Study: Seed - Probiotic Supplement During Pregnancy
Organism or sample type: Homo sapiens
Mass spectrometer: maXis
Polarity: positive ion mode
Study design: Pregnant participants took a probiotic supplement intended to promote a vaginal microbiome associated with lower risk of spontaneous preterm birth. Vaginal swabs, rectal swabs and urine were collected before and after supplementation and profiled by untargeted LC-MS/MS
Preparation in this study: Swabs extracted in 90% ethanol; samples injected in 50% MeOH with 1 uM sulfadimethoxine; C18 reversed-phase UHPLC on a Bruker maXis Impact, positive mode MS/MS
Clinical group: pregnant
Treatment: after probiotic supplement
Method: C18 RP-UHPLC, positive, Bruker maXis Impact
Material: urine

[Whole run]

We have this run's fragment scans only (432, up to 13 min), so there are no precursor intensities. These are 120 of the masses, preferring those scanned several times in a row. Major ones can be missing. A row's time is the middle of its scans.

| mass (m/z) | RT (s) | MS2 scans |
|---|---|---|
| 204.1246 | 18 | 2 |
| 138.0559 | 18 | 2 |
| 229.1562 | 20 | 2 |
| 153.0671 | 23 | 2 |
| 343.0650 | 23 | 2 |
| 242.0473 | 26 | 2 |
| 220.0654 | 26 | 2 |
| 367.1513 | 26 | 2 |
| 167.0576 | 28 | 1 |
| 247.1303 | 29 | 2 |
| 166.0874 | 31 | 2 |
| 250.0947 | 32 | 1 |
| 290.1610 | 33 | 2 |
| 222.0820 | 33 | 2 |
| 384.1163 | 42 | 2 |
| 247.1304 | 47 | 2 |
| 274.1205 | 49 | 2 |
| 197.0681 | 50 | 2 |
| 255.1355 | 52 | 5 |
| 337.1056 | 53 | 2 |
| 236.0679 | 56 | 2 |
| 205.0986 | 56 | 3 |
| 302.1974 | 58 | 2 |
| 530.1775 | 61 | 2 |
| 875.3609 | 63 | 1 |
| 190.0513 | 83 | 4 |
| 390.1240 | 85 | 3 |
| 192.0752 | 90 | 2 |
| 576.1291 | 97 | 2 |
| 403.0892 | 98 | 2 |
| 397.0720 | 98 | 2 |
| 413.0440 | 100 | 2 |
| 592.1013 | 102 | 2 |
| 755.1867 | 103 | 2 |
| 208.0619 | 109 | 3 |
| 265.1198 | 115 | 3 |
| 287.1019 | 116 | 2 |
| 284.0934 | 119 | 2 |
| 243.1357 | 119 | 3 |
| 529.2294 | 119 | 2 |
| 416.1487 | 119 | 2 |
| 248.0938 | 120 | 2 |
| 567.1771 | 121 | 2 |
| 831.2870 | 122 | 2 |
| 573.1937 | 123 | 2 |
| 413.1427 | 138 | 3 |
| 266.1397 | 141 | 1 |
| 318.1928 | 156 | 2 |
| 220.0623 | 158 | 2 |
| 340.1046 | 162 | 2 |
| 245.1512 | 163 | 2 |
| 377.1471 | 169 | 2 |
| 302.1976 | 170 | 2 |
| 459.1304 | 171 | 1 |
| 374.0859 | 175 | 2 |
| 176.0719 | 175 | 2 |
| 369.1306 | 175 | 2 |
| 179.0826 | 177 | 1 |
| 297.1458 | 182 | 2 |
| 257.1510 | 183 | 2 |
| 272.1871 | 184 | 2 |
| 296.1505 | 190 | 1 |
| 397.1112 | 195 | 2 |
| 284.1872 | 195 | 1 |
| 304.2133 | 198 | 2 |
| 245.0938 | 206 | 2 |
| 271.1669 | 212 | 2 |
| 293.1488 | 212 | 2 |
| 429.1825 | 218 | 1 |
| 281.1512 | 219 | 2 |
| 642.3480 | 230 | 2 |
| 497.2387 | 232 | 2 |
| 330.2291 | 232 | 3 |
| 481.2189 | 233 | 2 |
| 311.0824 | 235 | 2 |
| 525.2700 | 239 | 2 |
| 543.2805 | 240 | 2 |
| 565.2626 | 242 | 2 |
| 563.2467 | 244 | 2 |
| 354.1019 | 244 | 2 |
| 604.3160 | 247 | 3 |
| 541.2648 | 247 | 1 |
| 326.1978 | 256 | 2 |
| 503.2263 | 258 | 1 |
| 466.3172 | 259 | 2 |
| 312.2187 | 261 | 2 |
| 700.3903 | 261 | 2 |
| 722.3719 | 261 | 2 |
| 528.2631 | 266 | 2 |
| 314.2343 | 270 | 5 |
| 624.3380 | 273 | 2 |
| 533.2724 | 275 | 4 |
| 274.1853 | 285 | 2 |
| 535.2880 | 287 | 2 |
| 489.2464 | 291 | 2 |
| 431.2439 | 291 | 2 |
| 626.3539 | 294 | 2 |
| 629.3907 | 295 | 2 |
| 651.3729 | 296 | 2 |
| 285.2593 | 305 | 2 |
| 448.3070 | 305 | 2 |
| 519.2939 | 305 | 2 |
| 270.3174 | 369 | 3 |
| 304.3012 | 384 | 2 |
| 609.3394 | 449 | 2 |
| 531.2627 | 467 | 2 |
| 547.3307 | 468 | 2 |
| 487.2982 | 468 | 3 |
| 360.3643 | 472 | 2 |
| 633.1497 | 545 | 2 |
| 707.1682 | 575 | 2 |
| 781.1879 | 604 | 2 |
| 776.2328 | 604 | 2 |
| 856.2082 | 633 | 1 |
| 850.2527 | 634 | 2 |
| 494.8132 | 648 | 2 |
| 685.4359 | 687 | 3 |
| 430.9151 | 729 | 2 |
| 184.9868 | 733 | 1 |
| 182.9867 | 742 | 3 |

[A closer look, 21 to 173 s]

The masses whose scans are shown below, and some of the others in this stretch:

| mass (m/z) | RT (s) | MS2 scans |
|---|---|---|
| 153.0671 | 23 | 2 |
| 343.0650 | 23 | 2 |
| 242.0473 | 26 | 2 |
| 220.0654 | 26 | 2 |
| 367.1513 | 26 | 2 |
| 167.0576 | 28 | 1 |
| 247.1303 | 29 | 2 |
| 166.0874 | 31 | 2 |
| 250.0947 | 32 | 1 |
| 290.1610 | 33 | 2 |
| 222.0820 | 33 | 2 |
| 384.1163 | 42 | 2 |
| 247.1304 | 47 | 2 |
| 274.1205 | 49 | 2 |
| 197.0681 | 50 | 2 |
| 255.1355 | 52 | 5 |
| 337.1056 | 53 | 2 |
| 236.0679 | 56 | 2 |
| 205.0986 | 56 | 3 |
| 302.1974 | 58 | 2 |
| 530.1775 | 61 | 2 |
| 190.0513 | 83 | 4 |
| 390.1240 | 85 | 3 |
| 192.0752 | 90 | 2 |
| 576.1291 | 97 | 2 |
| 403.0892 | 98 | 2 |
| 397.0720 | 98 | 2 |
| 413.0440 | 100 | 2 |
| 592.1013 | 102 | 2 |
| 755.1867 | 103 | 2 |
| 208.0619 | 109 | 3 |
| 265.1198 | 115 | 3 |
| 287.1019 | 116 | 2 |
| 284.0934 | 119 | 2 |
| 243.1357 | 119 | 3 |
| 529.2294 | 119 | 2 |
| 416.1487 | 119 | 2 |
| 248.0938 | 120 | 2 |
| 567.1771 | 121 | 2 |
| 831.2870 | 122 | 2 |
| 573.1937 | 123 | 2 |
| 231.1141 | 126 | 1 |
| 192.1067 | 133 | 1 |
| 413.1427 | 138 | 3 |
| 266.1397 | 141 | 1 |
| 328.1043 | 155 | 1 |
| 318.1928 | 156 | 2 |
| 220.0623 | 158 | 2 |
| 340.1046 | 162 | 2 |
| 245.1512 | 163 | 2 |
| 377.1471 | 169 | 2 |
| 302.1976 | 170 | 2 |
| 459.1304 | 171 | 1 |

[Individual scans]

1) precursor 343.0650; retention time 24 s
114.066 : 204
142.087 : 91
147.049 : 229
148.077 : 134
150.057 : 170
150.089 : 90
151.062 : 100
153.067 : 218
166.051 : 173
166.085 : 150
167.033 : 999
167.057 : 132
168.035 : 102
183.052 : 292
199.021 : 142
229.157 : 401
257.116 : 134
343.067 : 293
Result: Mass differences fit C6H8O6 to 167.033. No formula scored well. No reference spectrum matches.

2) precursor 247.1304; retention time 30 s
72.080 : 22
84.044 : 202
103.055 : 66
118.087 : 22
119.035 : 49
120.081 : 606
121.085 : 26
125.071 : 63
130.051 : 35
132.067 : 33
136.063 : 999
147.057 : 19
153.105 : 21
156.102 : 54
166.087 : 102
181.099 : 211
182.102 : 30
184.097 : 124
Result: C10H19N2O5+; most likely C10H18N2O5 as [M+H]+. No structure assigned. Class: Carboxylic acids and derivatives.
Chance of each structure for C10H18N2O5 [M+H]+: gamma-glutamylvaline, CC(C)C(NC(=O)CCC(N)C(=O)O)C(=O)O (0.27); 2-amino-5-[[(1S)-1-carboxybutyl]amino]-5-oxopentanoic acid, CCCC(NC(=O)CCC(N)C(=O)O)C(=O)O (0.07); other (0.66)
Fragment ions: 84.044 C4H6NO+; 103.055 C8H7+; 119.035 C4H7O4+; 120.081 C8H10N+; 125.071 C6H9N2O+; 136.063 C4H10NO4+; 156.102 C8H14NO2+ loss of C2H5NO3; 166.087 C9H12NO2+; 181.099 C9H13N2O2+; 184.097 C9H14NO3+ loss of CH5NO2

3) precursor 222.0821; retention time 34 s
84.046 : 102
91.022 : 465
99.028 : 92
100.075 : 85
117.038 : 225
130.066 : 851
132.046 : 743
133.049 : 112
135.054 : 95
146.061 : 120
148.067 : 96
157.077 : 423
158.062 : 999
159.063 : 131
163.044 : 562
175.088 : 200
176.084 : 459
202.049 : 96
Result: Low-mass fragments fit 130.066 C9H8N+, 84.046 C4H6NO+. No formula scored well. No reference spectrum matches.

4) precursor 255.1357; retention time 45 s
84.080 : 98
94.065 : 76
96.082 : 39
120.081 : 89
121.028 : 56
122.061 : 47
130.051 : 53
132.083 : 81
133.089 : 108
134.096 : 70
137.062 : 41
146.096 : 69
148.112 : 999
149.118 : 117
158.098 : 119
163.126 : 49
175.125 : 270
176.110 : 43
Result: C12H19N2O4+; most likely C12H18N2O4 as [M+H]+. No structure assigned.
Fragment ions: 84.080 C5H10N+; 94.065 C6H8N+; 120.081 C8H10N+; 121.028 C7H5O2+; 122.061 C7H8NO+; 130.051 C5H8NO3+; 134.096 C9H12N+; 137.062 C8H9O2+; 146.096 C10H12N+; 148.112 C10H14N+; 158.098 C11H12N+; 175.125 C11H15N2+ loss of CH4O4; 176.110 C11H14NO+ loss of CH5NO3

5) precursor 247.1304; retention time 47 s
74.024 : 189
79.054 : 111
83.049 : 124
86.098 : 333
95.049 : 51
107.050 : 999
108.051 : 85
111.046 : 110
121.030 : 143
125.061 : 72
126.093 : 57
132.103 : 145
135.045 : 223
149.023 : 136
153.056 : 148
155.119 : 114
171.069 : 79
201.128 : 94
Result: C10H19N2O5+; most likely C10H18N2O5 as [M+H]+. No structure assigned.
Fragment ions: 74.024 C2H4NO2+; 79.054 C6H7+; 83.049 C5H7O+; 86.098 C5H12N+; 95.049 C6H7O+; 107.050 C7H7O+; 111.046 C6H7O2+; 121.030 C7H5O2+; 125.061 C7H9O2+; 126.093 C7H12NO+; 132.103 C6H14NO2+; 135.045 C8H7O2+; 153.056 C8H9O3+; 155.119 C8H15N2O+ loss of C2H4O4

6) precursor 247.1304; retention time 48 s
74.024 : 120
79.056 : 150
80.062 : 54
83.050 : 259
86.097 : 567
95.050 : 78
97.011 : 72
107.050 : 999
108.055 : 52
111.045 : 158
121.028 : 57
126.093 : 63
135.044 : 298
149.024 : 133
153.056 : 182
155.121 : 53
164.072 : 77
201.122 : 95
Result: C10H19N2O5+; most likely C10H18N2O5 as [M+H]+. No structure assigned.
Fragment ions: 74.024 C2H4NO2+; 79.056 C6H7+; 83.050 C5H7O+; 86.097 C5H12N+; 95.050 C6H7O+; 107.050 C7H7O+; 111.045 C6H7O2+; 126.093 C7H12NO+; 135.044 C8H7O2+; 153.056 C8H9O3+; 164.072 C9H10NO2+

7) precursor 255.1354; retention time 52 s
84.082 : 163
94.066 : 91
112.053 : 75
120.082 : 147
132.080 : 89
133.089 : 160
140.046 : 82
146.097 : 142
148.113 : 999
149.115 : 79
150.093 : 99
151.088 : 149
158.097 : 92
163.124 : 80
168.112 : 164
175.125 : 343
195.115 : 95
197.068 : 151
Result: Ion formula probably C12H19N2O4+.
Chance of each structure for C12H18N2O4 [M+H]+: pyrraline, NC(CCCCn1c(C=O)ccc1CO)C(=O)O (0.16); other (0.84)
Fragment ions: 84.082 C5H10N+; 94.066 C6H8N+; 120.082 C8H10N+; 132.080 C9H10N+; 146.097 C10H12N+; 148.113 C10H14N+; 150.093 C9H12NO+; 151.088 C8H11N2O+; 158.097 C11H12N+; 163.124 C10H15N2+ loss of C2H4O4; 175.125 C11H15N2+ loss of CH4O4; 195.115 C10H15N2O2+ loss of C2H4O2

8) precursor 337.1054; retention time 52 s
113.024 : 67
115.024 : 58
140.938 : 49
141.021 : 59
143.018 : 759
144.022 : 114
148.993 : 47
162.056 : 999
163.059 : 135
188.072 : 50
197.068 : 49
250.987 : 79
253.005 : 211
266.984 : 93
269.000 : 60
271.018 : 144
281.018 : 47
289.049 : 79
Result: Ion formula C18H18NaO5+; adduct and structure open. This ion alone may not settle the call. Some main peaks are unassigned, so the spectrum may be mixed.

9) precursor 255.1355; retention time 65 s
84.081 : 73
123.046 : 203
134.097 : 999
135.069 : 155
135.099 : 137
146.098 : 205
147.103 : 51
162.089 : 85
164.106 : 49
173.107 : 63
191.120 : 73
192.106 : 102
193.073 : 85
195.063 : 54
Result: Ion formula probably C12H19N2O4+. This ion alone may not settle the call.
Fragment ions: 84.081 C5H10N+; 123.046 C7H7O2+; 134.097 C9H12N+; 146.098 C10H12N+; 191.120 C11H15N2O+ loss of CH2O2 + H2O

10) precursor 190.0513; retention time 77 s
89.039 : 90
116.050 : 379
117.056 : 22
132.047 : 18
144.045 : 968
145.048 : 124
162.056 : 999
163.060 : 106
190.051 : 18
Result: [M+H]+ of C10H7NO3, probably Kynurenic acid, O=C(O)c1cc(=O)c2ccccc2[nH]1. Class: Quinolines and derivatives.
Chance of each structure for C10H7NO3 [M+H]+: Kynurenic acid, O=C(O)c1cc(=O)c2ccccc2[nH]1 (0.78); 8-hydroxy-2-quinolinecarboxylic acid, O=C(O)c1ccc2cccc(O)c2n1 (0.05); other (0.17)
Fragment ions: 89.039 C7H5+; 116.050 C8H6N+ loss of C2H2O3; 144.045 C9H6NO+ loss of CH2O2; 162.056 C9H8NO2+ loss of CO; 190.051 precursor

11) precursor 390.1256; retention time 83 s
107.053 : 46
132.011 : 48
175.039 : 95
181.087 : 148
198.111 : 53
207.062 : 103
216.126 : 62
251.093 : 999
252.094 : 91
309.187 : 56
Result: C16H24NO8S+; most likely C16H24NO8S as [M]+. No structure assigned. Class: Cinnamic acids and derivatives.
Chance of each structure for C16H24NO8S [M]+: COc1cc(C=CC(=O)OCC[N+](C)(C)C)cc(OC)c1OS(=O)(=O)O (in silico) (0.15); other (0.85)
Fragment ions: 107.053 C4H11OS+; 132.011 C4H6NO2S+; 175.039 C10H7O3+; 181.087 C10H13O3+; 216.126 C10H18NO4+; 251.093 C13H15O5+

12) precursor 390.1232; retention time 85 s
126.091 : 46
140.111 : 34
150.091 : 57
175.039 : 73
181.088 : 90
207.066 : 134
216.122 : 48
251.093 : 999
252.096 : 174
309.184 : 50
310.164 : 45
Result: C16H24NO8S+; most likely C16H24NO8S as [M]+. No structure assigned. Class: Cinnamic acids and derivatives.
Chance of each structure for C16H24NO8S [M]+: COc1cc(C=CC(=O)OCC[N+](C)(C)C)cc(OC)c1OS(=O)(=O)O (in silico) (0.15); other (0.85)
Fragment ions: 126.091 C7H12NO+; 175.039 C10H7O3+; 181.088 C10H13O3+; 207.066 C11H11O4+; 251.093 C13H15O5+; 310.164 C16H24NO5+ loss of SO3

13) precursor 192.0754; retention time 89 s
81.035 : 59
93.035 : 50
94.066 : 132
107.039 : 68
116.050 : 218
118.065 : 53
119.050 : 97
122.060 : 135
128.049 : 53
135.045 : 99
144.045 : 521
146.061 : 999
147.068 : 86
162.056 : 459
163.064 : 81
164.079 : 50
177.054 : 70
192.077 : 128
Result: C9H10N3O2+; most likely C9H9N3O2 as [M+H]+. No structure assigned.

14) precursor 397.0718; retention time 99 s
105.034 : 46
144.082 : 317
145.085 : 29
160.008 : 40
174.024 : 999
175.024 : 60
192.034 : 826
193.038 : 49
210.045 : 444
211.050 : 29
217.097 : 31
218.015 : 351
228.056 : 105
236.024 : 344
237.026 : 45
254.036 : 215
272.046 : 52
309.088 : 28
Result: Low-mass fragments fit 144.082 C10H10N+. Tentative formulas, best first: C16H17N2O8S+ 0.30. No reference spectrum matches.

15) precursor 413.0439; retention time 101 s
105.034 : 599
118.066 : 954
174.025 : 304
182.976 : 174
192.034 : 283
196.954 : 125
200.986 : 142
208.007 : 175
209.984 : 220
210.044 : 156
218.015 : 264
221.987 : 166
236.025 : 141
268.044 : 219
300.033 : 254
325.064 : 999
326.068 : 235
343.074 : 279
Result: Low-mass fragments fit 118.066 C8H8N+. No formula scored well. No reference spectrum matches.

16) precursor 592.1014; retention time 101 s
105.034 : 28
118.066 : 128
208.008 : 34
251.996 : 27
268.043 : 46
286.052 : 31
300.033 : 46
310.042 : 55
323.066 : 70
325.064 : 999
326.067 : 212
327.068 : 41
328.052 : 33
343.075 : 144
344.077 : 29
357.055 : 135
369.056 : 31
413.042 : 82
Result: Tentative formulas, best first: C22H26NO16S+ 0.48. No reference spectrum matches.

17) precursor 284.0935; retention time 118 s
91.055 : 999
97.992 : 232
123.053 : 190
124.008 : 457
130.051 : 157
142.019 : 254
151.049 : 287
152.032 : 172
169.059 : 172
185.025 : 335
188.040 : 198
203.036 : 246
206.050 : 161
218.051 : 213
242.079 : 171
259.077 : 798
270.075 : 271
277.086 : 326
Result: Low-mass fragments fit 130.051 C5H8NO3+, 91.055 C7H7+. No formula scored well. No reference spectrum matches.

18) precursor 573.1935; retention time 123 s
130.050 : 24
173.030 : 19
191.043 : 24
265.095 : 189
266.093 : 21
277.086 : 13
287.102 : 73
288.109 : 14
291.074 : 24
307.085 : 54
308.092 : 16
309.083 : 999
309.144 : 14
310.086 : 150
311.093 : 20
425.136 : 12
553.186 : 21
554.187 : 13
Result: Tentative formulas, best first: C28H33N2O9S+ 0.10. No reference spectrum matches.

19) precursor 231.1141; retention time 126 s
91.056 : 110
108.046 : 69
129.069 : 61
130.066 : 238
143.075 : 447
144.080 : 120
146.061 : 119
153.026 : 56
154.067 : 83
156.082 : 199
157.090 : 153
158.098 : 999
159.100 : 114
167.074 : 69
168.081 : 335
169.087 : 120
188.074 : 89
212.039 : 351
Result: [M+H]+ of C13H14N2O2, probably Tetrahydroharman-3-carboxylic acid, CC1NC(C(=O)O)Cc2c1[nH]c1ccccc21. Class: Harmala alkaloids.
Chance of each structure for C13H14N2O2 [M+H]+: Tetrahydroharman-3-carboxylic acid, CC1NC(C(=O)O)Cc2c1[nH]c1ccccc21 (0.72); CC1c2c([nH]c3ccccc23)CNC1C(=O)O (0.04); other (0.24)
Fragment ions: 91.056 C7H7+; 108.046 C6H6NO+; 129.069 C10H9+; 130.066 C9H8N+ indolylmethyl (quinolinium); 146.061 C9H8NO+ loss of C4H7NO; 154.067 C11H8N+ loss of C2H7NO2; 156.082 C11H10N+ loss of C2H5NO2; 158.098 C11H12N+ loss of C2H3NO2; 168.081 C12H10N+ loss of CH5NO2; 188.074 C11H10NO2+ loss of C2H5N

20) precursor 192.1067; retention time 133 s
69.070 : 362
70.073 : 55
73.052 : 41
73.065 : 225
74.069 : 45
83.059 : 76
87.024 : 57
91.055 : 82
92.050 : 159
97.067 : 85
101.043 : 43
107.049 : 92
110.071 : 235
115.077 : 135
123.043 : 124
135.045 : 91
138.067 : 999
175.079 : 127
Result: Ion formula C8H18NO2S+; adduct and structure open. A better scan would help confirm this. Some main peaks are unassigned, so the spectrum may be mixed.

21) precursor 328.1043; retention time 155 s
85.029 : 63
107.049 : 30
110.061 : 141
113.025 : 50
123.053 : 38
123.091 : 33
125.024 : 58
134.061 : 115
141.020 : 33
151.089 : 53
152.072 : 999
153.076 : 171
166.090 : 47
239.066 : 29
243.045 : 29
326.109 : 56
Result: Likely Acetaminophen glucuronide, CC(=O)Nc1ccc(OC2OC(C(=O)O)C(O)C(O)C2O)cc1 or a close isomer (C14H17NO8, [M+H]+). Class: Organooxygen compounds.
Fragment ions: 85.029 C4H5O2+; 110.061 C6H8NO+; 113.025 C5H5O3+; 125.024 C6H5O3+; 134.061 C8H8NO+; 152.072 C8H10NO2+

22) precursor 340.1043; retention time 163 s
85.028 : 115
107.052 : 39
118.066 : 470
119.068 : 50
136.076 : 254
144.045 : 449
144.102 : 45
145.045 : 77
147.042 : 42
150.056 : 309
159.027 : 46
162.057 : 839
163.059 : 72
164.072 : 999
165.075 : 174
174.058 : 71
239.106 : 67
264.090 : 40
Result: C15H18NO8+; most likely C15H17NO8 as [M+H]+. No structure assigned.
Fragment ions: 85.028 C4H5O2+; 118.066 C8H8N+; 136.076 C8H10NO+; 144.045 C9H6NO+; 144.102 C7H14NO2+; 150.056 C8H8NO2+; 162.057 C9H8NO2+; 164.072 C9H10NO2+; 264.090 C13H14NO5+ loss of C2H4O3

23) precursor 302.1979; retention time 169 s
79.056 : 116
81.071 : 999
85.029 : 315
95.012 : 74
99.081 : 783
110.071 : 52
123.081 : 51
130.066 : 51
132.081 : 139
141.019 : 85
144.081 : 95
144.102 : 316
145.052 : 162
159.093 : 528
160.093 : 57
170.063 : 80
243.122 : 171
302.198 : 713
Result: C15H28NO5+; most likely C15H27NO5 as [M+H]+. No structure assigned.
Chance of each structure for C15H27NO5 [M+H]+: CC1CCCC(CC(=O)OC(CC(=O)[O-])C[N+](C)(C)C)O1 (in silico) (0.12); CCC1CCC(CC(=O)OC(CC(=O)[O-])C[N+](C)(C)C)O1 (in silico) (0.03); other (0.85)
Fragment ions: 79.056 C6H7+; 81.071 C6H9+; 85.029 C4H5O2+; 95.012 C5H3O2+; 99.081 C6H11O+; 123.081 C8H11O+; 130.066 C9H8N+; 132.081 C9H10N+; 141.019 C6H5O4+; 144.081 C10H10N+; 144.102 C7H14NO2+; 145.052 C6H9O4+; 302.198 precursor

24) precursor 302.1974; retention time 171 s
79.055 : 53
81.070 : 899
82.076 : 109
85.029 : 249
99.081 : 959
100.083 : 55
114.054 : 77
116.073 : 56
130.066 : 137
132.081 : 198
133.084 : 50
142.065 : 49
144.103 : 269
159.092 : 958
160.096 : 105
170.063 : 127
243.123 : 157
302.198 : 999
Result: C15H28NO5+; most likely C15H27NO5 as [M+H]+. No structure assigned.
Fragment ions: 79.055 C6H7+; 81.070 C6H9+; 85.029 C4H5O2+; 99.081 C6H11O+; 114.054 C5H8NO2+; 116.073 C5H10NO2+; 130.066 C9H8N+; 132.081 C9H10N+; 142.065 C10H8N+; 144.103 C7H14NO2+; 243.123 C12H19O5+ loss of C3H9N; 302.198 precursor

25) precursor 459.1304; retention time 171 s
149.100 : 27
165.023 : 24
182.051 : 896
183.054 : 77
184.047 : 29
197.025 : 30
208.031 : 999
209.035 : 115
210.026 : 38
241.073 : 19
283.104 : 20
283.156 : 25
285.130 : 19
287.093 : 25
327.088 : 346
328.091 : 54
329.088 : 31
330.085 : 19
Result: [M+H]+ of C16H22N6O8S, probably CSc1nc(NC(=O)NC(C(=O)O)C(C)O)c2ncn(C3OC(CO)C(O)C3O)c2n1. Class: Purine nucleosides.
Chance of each structure for C16H22N6O8S [M+H]+: CSc1nc(NC(=O)NC(C(=O)O)C(C)O)c2ncn(C3OC(CO)C(O)C3O)c2n1 (0.73); other (0.27)

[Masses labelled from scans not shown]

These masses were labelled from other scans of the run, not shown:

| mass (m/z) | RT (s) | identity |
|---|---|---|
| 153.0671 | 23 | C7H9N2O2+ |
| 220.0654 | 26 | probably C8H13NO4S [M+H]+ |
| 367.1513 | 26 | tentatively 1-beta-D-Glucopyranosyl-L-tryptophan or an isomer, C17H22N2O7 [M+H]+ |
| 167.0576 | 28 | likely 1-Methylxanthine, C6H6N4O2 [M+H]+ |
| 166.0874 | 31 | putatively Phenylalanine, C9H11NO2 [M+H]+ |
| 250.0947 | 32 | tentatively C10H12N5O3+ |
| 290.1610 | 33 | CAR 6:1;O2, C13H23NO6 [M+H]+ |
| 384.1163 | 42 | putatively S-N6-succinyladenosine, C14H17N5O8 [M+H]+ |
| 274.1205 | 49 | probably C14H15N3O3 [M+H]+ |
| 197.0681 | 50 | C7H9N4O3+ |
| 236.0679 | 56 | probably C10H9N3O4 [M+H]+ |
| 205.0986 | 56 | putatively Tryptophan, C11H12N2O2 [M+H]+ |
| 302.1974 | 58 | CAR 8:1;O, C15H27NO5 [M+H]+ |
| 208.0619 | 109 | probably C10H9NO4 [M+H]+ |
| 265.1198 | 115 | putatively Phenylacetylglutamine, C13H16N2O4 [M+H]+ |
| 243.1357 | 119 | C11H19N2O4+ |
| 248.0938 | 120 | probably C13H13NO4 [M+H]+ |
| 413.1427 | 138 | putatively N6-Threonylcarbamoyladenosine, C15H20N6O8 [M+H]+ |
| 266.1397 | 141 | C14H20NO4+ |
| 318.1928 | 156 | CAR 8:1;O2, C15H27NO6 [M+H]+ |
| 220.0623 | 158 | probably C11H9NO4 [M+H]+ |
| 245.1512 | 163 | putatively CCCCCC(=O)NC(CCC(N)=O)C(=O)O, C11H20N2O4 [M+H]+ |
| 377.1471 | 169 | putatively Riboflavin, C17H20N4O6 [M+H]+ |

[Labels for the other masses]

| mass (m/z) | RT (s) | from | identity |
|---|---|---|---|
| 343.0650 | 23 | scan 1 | not assigned |
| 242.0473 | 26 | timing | probably [M+Na]+ of the molecule that gives 220.0654 (C8H13NO4S) |
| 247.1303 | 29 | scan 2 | probably C10H18N2O5 [M+H]+ |
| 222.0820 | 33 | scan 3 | not assigned |
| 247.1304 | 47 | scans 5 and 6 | probably C10H18N2O5 [M+H]+ |
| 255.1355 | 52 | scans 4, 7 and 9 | probably C12H18N2O4 [M+H]+ |
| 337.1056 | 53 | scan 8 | probably C18H18NaO5+ (the spectrum may be mixed) |
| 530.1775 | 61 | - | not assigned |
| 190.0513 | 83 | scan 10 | likely Kynurenic acid, C10H7NO3 [M+H]+ |
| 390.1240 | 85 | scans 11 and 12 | probably C16H24NO8S [M]+ |
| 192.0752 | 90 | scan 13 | probably C9H9N3O2 [M+H]+ |
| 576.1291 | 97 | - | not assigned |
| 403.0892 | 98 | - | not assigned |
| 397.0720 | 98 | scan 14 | not assigned |
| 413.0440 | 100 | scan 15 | not assigned |
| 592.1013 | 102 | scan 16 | not assigned |
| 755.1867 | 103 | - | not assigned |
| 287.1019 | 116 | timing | probably [M+Na]+ of the molecule that gives 265.1198 (putatively Phenylacetylglutamine) |
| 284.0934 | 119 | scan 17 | not assigned |
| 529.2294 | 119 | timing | probably [2M+H]+ of the molecule that gives 265.1198 (putatively Phenylacetylglutamine) |
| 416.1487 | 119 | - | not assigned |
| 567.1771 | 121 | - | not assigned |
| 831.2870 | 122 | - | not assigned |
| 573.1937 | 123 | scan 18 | not assigned |
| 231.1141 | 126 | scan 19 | likely Tetrahydroharman-3-carboxylic acid, C13H14N2O2 [M+H]+ |
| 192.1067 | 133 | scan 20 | probably C8H18NO2S+ (the spectrum may be mixed) |
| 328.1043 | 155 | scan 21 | likely Acetaminophen glucuronide or an isomer, C14H17NO8 [M+H]+ |
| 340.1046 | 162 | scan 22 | probably C15H17NO8 [M+H]+ |
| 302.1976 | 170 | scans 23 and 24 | probably C15H27NO5 [M+H]+ |
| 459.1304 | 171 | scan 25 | likely CSc1nc(NC(=O)NC(C(=O)O)C(C)O)c2ncn(C3OC(CO)C(O)C3O)c2n1, C16H22N6O8S [M+H]+ |

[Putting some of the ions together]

- At 26 s, 2 masses probably come from one molecule, C8H13NO4S: 220.0654 [M+H]+ and 242.0473 [M+Na]+.
- At 115 s, 3 masses probably come from one molecule, putatively Phenylacetylglutamine (C13H16N2O4): 265.1198 [M+H]+, 287.1019 [M+Na]+ and 529.2294 [2M+H]+.